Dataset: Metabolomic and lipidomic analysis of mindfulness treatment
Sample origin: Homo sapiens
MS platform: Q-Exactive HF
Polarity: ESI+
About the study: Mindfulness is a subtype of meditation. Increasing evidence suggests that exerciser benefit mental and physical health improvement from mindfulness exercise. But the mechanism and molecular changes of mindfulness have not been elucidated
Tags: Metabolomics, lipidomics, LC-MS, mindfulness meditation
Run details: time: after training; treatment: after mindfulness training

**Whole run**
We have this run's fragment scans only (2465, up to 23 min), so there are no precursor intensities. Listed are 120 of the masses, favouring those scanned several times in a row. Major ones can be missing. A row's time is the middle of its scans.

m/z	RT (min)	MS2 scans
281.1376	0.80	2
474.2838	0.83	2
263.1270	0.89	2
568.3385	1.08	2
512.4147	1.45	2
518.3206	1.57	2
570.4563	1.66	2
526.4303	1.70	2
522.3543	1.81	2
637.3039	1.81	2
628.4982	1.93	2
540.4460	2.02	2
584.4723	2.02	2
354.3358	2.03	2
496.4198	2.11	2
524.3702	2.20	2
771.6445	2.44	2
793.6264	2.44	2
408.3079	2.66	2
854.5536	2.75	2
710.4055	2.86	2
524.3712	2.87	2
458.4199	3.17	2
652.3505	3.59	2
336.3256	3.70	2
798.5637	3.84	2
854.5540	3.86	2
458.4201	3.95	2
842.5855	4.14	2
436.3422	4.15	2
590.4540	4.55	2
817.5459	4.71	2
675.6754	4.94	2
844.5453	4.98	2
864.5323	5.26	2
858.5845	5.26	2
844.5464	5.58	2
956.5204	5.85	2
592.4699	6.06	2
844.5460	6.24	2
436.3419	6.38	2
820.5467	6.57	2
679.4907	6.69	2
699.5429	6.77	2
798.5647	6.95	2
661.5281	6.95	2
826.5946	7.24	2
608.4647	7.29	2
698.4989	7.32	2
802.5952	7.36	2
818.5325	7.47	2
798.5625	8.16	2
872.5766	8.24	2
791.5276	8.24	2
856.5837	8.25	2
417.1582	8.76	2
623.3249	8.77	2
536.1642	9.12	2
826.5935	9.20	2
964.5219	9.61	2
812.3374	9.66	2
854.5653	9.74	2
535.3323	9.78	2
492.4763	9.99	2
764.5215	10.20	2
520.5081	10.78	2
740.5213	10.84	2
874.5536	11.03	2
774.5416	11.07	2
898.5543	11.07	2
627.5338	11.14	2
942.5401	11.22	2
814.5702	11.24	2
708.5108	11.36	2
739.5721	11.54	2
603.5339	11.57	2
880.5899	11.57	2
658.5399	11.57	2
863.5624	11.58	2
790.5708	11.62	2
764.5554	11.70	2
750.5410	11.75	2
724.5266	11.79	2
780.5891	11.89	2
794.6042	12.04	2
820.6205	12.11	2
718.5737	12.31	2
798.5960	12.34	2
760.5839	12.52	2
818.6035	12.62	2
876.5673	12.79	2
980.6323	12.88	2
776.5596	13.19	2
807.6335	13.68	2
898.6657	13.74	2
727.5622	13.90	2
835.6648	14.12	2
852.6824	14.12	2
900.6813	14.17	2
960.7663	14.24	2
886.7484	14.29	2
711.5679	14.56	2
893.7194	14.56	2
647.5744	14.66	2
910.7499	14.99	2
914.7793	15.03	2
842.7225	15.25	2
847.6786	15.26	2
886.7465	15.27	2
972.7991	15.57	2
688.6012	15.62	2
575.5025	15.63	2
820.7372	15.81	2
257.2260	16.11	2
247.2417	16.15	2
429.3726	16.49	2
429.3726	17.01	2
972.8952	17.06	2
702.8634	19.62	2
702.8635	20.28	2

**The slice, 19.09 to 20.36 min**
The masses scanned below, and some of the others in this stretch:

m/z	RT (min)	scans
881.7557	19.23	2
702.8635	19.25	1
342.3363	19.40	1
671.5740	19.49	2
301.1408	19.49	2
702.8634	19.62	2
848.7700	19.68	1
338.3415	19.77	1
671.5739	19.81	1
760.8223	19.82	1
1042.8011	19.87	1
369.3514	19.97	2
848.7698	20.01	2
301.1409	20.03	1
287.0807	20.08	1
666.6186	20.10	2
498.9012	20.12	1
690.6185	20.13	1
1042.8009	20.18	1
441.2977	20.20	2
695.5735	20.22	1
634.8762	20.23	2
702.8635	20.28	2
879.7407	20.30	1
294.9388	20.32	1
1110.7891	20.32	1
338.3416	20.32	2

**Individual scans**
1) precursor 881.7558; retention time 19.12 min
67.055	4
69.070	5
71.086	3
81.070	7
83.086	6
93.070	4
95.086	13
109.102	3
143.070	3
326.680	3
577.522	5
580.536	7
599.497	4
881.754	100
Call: Likely formula C55H102O6 ([M+Na]+, ion C55H102NaO6+). Estimated probability 0.85. Likely class: Glycerolipids.
Peak assignments: 67.055 C5H7+; 69.070 C5H9+; 71.086 C5H11+; 81.070 C6H9+; 83.086 C6H11+; 93.070 C7H9+; 95.086 C7H11+; 109.102 C8H13+; 143.070 C7H11O3+; 577.522 C37H69O4+; 881.754 precursor

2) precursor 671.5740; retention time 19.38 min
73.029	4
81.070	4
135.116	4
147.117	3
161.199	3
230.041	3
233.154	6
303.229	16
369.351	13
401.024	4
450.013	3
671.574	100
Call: Lipid CE 18:2 (C45H76O2, [M+Na]+); chains and positions are not fixed. Estimated probability 0.95.
Peak assignments: 73.029 C3H5O2+; 81.070 C6H9+; 147.117 C11H15+; 233.154 C15H21O2+; 303.229 C18H32NaO2+; 671.574 precursor

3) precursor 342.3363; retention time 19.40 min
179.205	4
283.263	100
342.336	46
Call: The ion is C21H44NO2+. Estimated probability 0.99. Likely class: Organonitrogen compounds.
Peak assignments: 283.263 C18H35O2+ loss of C3H9N; 342.336 precursor

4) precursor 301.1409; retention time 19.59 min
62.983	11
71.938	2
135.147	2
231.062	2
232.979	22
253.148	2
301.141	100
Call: Ion formula probably C16H22NaO4+.

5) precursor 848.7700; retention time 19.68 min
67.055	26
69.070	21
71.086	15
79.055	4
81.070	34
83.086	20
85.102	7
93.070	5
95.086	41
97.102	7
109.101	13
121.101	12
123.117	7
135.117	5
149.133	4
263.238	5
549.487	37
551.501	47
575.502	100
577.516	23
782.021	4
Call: The ion is C53H102NO6+. Estimated probability 1.00. Likely class: Glycerolipids.
Peak assignments: 67.055 C5H7+; 69.070 C5H9+; 71.086 C5H11+; 79.055 C6H7+; 81.070 C6H9+; 83.086 C6H11+; 85.102 C6H13+; 93.070 C7H9+; 95.086 C7H11+; 97.102 C7H13+; 109.101 C8H13+; 121.101 C9H13+; 123.117 C9H15+; 135.117 C10H15+; 149.133 C11H17+; 263.238 C18H31O+; 549.487 C35H65O4+

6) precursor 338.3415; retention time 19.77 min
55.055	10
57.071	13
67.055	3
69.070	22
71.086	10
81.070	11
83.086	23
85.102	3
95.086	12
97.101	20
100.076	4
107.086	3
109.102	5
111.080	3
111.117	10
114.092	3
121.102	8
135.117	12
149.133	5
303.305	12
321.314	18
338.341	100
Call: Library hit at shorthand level: FA 22:1 amide | C22H43NO | [M+H]+. Double-bond position and branching are not determined. Compound class: fatty acid amide.
Peak assignments: 55.055 C4H7+; 57.071 C4H9+; 67.055 C5H7+; 69.070 C5H9+; 71.086 C5H11+; 81.070 C6H9+; 83.086 C6H11+; 85.102 C6H13+; 95.086 C7H11+; 97.101 C7H13+; 100.076 C5H10NO+; 107.086 C8H11+; 109.102 C8H13+; 111.080 C7H11O+; 111.117 C8H15+; 114.092 C6H12NO+; 121.102 C9H13+; 135.117 C10H15+; 149.133 C11H17+; 303.305 C22H39+ loss of H2O + NH3; 338.341 precursor

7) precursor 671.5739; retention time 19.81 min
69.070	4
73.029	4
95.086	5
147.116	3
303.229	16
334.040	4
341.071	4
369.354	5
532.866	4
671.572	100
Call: Lipid CE 18:2 (C45H76O2, [M+Na]+); chains and positions are not fixed. Another ion of the same compound would help confirm this. Estimated probability 0.91.
Peak assignments: 69.070 C5H9+; 73.029 C3H5O2+; 95.086 C7H11+; 303.229 C18H32NaO2+; 369.354 C27H45+; 671.572 precursor

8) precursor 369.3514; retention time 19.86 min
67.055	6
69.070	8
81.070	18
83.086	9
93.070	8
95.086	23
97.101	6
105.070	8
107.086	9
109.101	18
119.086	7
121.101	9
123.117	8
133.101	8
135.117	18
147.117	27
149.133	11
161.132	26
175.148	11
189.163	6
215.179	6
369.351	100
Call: The ion is C27H45+. Estimated probability 1.00. Likely class: Steroids and steroid derivatives.
Peak assignments: 67.055 C5H7+; 69.070 C5H9+; 81.070 C6H9+; 83.086 C6H11+; 93.070 C7H9+; 95.086 C7H11+; 97.101 C7H13+; 105.070 C8H9+; 107.086 C8H11+; 109.101 C8H13+; 119.086 C9H11+; 121.101 C9H13+; 123.117 C9H15+; 133.101 C10H13+; 135.117 C10H15+; 147.117 C11H15+; 149.133 C11H17+; 161.132 C12H17+; 175.148 C13H19+ loss of C14H26; 215.179 C16H23+ loss of C11H22; 369.351 precursor

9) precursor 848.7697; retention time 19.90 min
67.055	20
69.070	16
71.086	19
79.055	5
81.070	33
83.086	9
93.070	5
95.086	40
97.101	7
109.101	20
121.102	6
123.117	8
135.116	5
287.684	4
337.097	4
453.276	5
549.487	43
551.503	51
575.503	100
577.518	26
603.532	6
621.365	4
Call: Lipid: TG 50:2 (C53H98O6, [M+NH4]+). Sum composition; the individual chains are not resolved.
Peak assignments: 67.055 C5H7+; 69.070 C5H9+; 71.086 C5H11+; 79.055 C6H7+; 81.070 C6H9+; 83.086 C6H11+; 93.070 C7H9+; 95.086 C7H11+; 97.101 C7H13+; 109.101 C8H13+; 121.102 C9H13+; 123.117 C9H15+; 135.116 C10H15+; 549.487 C35H65O4+; 551.503 C35H67O4+; 575.503 C37H67O4+

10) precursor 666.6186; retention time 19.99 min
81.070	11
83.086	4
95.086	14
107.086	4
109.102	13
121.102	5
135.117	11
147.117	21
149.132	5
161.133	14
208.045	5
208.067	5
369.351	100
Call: Lipid: CE 18:2 (C45H76O2, [M+NH4]+). The chain is known only by its carbons and double bonds.
Peak assignments: 81.070 C6H9+; 83.086 C6H11+; 95.086 C7H11+; 107.086 C8H11+; 109.102 C8H13+; 121.102 C9H13+; 135.117 C10H15+; 147.117 C11H15+; 161.133 C12H17+

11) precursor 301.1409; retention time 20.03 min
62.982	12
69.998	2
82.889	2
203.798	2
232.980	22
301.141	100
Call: Ion formula probably C16H22NaO4+.

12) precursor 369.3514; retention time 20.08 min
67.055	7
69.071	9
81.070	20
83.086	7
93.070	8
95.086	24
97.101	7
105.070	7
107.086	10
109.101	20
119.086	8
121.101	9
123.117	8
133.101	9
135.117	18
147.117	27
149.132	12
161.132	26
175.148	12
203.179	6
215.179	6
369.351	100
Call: The ion is C27H45+. Estimated probability 1.00. Likely class: Steroids and steroid derivatives.
Peak assignments: 67.055 C5H7+; 69.071 C5H9+; 81.070 C6H9+; 83.086 C6H11+; 93.070 C7H9+; 95.086 C7H11+; 97.101 C7H13+; 105.070 C8H9+; 107.086 C8H11+; 109.101 C8H13+; 119.086 C9H11+; 121.101 C9H13+; 123.117 C9H15+; 133.101 C10H13+; 135.117 C10H15+; 147.117 C11H15+; 149.132 C11H17+; 161.132 C12H17+; 175.148 C13H19+ loss of C14H26; 203.179 C15H23+ loss of C12H22; 215.179 C16H23+ loss of C11H22; 369.351 precursor

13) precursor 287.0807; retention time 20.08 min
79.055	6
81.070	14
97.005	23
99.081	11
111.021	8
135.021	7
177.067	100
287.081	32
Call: Tentatively CCC1(COP(C)(=O)OC)COP(C)(=O)OC1 or a related isomer (C9H20O6P2, [M+H]+). Estimated probability 0.53. Likely class: Organooxygen compounds.
Peak assignments: 79.055 C6H7+; 81.070 C6H9+; 97.005 CH6O3P+ loss of C8H15O3P; 99.081 C6H11O+ loss of C3H10O5P2; 111.021 C2H8O3P+ loss of C7H13O3P; 135.021 C4H8O3P+ loss of C5H13O3P; 177.067 C7H14O3P+ loss of C2H7O3P; 287.081 precursor
Candidates for C9H20O6P2 [M+H]+, with the chance of each: CCC1(COP(C)(=O)OC)COP(C)(=O)OC1 (46%); not listed (54%)

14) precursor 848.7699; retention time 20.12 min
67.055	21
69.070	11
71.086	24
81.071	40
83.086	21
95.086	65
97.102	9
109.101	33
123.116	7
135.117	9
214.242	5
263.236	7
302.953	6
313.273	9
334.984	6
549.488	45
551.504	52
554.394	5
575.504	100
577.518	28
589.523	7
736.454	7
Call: triacylglycerol; TG 50:2; C53H98O6; [M+NH4]+. Sum composition; the individual chains are not resolved.
Peak assignments: 67.055 C5H7+; 69.070 C5H9+; 71.086 C5H11+; 81.071 C6H9+; 83.086 C6H11+; 95.086 C7H11+; 97.102 C7H13+; 109.101 C8H13+; 123.116 C9H15+; 135.117 C10H15+; 313.273 C19H37O3+; 549.488 C35H65O4+; 551.504 C35H67O4+; 575.504 C37H67O4+; 589.523 C38H69O4+

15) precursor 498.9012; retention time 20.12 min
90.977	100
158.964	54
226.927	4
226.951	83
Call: Likely salt cluster ion. Estimated probability 0.96.

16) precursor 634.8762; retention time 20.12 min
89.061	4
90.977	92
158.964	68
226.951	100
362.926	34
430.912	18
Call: Likely salt cluster ion. Estimated probability 0.80.

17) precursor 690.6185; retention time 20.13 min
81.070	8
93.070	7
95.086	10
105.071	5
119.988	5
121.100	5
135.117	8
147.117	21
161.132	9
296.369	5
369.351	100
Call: cholesteryl ester; CE 20:4; C47H76O2; [M+NH4]+. Double-bond position and branching are not determined.
Peak assignments: 81.070 C6H9+; 93.070 C7H9+; 95.086 C7H11+; 105.071 C8H9+; 135.117 C10H15+; 147.117 C11H15+; 161.132 C12H17+; 369.351 C27H45+

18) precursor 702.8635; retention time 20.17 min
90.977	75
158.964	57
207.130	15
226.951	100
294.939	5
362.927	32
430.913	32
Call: Likely salt cluster ion. This scan alone may not settle the call. Estimated probability 0.86.

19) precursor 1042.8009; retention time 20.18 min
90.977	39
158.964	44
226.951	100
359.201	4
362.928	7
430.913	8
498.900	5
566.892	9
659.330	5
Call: Likely salt cluster ion. Estimated probability 0.90.

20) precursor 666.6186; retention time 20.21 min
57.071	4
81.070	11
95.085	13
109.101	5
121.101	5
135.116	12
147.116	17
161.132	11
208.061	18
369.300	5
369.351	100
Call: Lipid: CE 18:2 (C45H76O2, [M+NH4]+). The chain is known only by its carbons and double bonds.
Peak assignments: 57.071 C4H9+; 81.070 C6H9+; 95.085 C7H11+; 109.101 C8H13+; 121.101 C9H13+; 135.116 C10H15+; 147.116 C11H15+; 369.351 C27H45+

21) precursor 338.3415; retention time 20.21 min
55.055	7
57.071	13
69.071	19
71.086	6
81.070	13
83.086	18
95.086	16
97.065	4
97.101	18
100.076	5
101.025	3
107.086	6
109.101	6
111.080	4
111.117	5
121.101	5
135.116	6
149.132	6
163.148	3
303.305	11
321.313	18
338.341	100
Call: FA 22:1 amide, C22H43NO, [M+H]+ (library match). Belongs to fatty acid amide.
Peak assignments: 55.055 C4H7+; 57.071 C4H9+; 69.071 C5H9+; 71.086 C5H11+; 81.070 C6H9+; 83.086 C6H11+; 95.086 C7H11+; 97.101 C7H13+; 100.076 C5H10NO+; 107.086 C8H11+; 109.101 C8H13+; 111.080 C7H11O+; 111.117 C8H15+; 121.101 C9H13+; 135.116 C10H15+; 163.148 C12H19+; 303.305 C22H39+ loss of H2O + NH3; 338.341 precursor

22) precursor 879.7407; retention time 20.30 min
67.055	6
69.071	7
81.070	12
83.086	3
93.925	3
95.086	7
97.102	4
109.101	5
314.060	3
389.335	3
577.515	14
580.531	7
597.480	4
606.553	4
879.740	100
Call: Fragments with one fitting formula: 109.101 C8H13+, 97.102 C7H13+, 95.086 C7H11+, 83.086 C6H11+, 81.070 C6H9+, 69.071 C5H9+, 67.055 C5H7+.

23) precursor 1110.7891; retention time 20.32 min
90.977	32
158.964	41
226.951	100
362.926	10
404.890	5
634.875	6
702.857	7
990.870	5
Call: Likely salt cluster ion. Estimated probability 0.89.

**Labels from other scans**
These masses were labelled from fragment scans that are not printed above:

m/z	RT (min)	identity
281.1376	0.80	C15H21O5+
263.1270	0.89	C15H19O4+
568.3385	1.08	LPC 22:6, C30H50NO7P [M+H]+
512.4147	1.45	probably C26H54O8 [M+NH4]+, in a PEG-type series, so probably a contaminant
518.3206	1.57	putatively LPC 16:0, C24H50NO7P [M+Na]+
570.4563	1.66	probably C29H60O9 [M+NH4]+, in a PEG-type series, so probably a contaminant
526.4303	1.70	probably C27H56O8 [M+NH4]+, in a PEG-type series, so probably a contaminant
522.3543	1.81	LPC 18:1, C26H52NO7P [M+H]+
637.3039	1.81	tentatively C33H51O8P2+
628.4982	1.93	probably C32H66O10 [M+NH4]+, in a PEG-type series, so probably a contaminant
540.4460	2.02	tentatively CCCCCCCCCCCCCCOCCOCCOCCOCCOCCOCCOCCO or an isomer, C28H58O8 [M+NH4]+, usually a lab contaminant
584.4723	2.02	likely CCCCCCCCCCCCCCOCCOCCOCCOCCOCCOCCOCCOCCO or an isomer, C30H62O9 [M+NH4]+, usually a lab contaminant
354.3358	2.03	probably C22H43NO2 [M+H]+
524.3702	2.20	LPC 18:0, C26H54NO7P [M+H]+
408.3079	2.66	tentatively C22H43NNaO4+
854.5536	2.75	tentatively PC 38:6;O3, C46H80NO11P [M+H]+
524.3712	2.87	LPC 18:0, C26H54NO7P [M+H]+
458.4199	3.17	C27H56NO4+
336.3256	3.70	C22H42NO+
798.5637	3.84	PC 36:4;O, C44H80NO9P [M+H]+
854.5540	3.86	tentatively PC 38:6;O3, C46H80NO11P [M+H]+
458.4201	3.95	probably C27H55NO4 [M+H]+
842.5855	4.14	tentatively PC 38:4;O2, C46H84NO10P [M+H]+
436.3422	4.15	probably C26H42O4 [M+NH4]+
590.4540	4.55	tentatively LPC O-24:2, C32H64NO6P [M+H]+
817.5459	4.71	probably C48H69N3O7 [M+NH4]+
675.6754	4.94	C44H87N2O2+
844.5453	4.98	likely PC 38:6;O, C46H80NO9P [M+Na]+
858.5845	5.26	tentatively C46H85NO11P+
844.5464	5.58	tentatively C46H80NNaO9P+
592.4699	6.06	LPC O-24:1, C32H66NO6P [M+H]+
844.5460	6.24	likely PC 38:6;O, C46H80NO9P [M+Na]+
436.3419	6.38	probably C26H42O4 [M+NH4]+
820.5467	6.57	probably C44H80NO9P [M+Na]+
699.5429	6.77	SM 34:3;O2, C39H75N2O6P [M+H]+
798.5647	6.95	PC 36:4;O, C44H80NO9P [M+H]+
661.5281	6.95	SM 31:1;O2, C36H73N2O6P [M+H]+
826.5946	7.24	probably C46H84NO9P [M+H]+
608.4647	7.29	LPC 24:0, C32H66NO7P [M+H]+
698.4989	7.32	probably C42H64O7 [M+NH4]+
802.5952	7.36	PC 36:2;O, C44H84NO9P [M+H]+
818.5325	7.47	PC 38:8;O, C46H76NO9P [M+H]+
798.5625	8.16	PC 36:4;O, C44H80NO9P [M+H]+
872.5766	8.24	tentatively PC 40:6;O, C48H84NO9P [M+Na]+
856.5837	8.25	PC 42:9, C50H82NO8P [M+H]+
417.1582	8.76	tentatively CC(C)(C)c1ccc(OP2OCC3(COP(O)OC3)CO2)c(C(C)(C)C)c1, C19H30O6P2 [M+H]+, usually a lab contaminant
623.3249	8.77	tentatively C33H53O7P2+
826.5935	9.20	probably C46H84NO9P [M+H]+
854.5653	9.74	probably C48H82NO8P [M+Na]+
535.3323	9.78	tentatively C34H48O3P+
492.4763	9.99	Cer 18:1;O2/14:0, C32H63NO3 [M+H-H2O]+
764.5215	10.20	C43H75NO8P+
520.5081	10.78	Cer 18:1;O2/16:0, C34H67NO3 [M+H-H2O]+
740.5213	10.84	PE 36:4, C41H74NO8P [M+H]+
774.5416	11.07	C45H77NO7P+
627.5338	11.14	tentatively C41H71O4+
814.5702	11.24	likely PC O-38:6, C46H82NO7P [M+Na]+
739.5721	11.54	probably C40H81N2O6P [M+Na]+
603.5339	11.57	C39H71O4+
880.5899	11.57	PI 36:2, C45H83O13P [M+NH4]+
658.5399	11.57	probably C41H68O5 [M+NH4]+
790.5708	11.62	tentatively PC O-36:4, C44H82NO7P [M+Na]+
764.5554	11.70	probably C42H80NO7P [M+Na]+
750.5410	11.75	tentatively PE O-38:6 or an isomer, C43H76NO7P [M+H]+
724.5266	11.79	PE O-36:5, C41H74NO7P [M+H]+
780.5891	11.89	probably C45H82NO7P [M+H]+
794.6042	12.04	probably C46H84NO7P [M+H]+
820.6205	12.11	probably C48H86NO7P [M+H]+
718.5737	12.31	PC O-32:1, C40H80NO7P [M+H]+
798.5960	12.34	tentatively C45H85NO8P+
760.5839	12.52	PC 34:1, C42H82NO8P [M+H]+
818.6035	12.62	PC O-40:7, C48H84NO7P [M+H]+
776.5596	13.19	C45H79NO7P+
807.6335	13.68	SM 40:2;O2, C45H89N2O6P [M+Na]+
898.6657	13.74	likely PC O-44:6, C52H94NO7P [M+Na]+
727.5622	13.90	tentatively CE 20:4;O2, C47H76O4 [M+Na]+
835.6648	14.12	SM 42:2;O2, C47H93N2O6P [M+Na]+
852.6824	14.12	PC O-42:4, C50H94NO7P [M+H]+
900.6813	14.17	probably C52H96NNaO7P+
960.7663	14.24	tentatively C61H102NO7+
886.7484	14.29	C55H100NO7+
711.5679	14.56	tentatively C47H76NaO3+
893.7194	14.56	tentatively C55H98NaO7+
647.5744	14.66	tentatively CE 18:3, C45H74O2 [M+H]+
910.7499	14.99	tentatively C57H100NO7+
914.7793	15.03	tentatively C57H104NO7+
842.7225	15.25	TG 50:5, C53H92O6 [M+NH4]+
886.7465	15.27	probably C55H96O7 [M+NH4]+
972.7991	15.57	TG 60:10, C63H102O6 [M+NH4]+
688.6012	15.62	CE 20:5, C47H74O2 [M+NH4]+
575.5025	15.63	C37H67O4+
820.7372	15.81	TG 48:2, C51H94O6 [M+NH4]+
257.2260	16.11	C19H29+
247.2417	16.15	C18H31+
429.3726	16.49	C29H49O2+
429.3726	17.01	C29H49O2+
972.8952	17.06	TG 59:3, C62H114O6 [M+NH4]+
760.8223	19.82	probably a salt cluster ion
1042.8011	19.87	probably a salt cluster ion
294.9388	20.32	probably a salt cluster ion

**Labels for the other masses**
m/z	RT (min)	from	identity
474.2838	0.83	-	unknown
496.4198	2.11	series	probably a PEG-type polymer or detergent, in a series 44.026 Da apart in neutral mass
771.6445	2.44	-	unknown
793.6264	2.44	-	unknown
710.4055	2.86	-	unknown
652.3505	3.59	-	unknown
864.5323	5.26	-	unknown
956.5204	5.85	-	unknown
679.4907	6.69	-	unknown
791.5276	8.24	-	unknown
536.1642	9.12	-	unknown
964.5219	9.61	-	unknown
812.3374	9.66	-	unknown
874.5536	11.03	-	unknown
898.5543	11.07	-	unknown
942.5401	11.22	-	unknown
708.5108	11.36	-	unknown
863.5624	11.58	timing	probably [M+H]+ of the molecule that gives 880.5899 (PI 36:2)
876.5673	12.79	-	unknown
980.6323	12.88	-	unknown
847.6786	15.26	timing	probably [M+Na]+ of the molecule that gives 842.7225 (TG 50:5)
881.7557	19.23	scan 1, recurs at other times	probably C55H102O6 [M+Na]+ (perhaps background, or a peak's tail)
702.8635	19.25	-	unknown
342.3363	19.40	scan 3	C21H44NO2+
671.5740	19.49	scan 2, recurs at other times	CE 18:2, C45H76O2 [M+Na]+ (perhaps background, or a peak's tail)
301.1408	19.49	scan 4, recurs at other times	tentatively C16H22NaO4+ (perhaps background, or a peak's tail)
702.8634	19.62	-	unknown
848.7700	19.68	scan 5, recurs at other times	C53H102NO6+ (perhaps background, or a peak's tail)
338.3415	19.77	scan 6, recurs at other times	putatively FA 22:1 amide, C22H43NO [M+H]+, usually a lab contaminant (perhaps background, or a peak's tail)
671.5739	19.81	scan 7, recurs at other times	likely CE 18:2, C45H76O2 [M+Na]+ (perhaps background, or a peak's tail)
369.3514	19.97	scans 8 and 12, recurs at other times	C27H45+ (perhaps background, or a peak's tail)
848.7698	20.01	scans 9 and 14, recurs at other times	TG 50:2, C53H98O6 [M+NH4]+ (perhaps background, or a peak's tail)
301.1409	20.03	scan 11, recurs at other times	tentatively C16H22NaO4+ (perhaps background, or a peak's tail)
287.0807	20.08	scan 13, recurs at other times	tentatively CCC1(COP(C)(=O)OC)COP(C)(=O)OC1 or an isomer, C9H20O6P2 [M+H]+, usually a lab contaminant (perhaps background, or a peak's tail)
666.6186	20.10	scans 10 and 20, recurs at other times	CE 18:2, C45H76O2 [M+NH4]+ (perhaps background, or a peak's tail)
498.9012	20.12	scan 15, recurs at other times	probably a salt cluster ion (perhaps background, or a peak's tail)
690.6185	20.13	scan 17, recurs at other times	CE 20:4, C47H76O2 [M+NH4]+ (perhaps background, or a peak's tail)
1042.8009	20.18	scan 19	probably a salt cluster ion
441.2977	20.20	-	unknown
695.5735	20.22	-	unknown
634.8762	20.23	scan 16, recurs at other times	probably a salt cluster ion (perhaps background, or a peak's tail)
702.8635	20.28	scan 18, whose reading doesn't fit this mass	unknown
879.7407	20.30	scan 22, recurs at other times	unknown (perhaps background, or a peak's tail)
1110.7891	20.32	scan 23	probably a salt cluster ion
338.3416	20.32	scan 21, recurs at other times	putatively FA 22:1 amide, C22H43NO [M+H]+, usually a lab contaminant (perhaps background, or a peak's tail)

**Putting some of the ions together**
- At 11.57 min, 2 masses probably come from one molecule, PI 36:2 (C45H83O13P): 880.5899 [M+NH4]+ and 863.5624 [M+H]+.
- At 15.25 min, 2 masses probably come from one molecule, TG 50:5 (C53H92O6): 842.7225 [M+NH4]+ and 847.6786 [M+Na]+.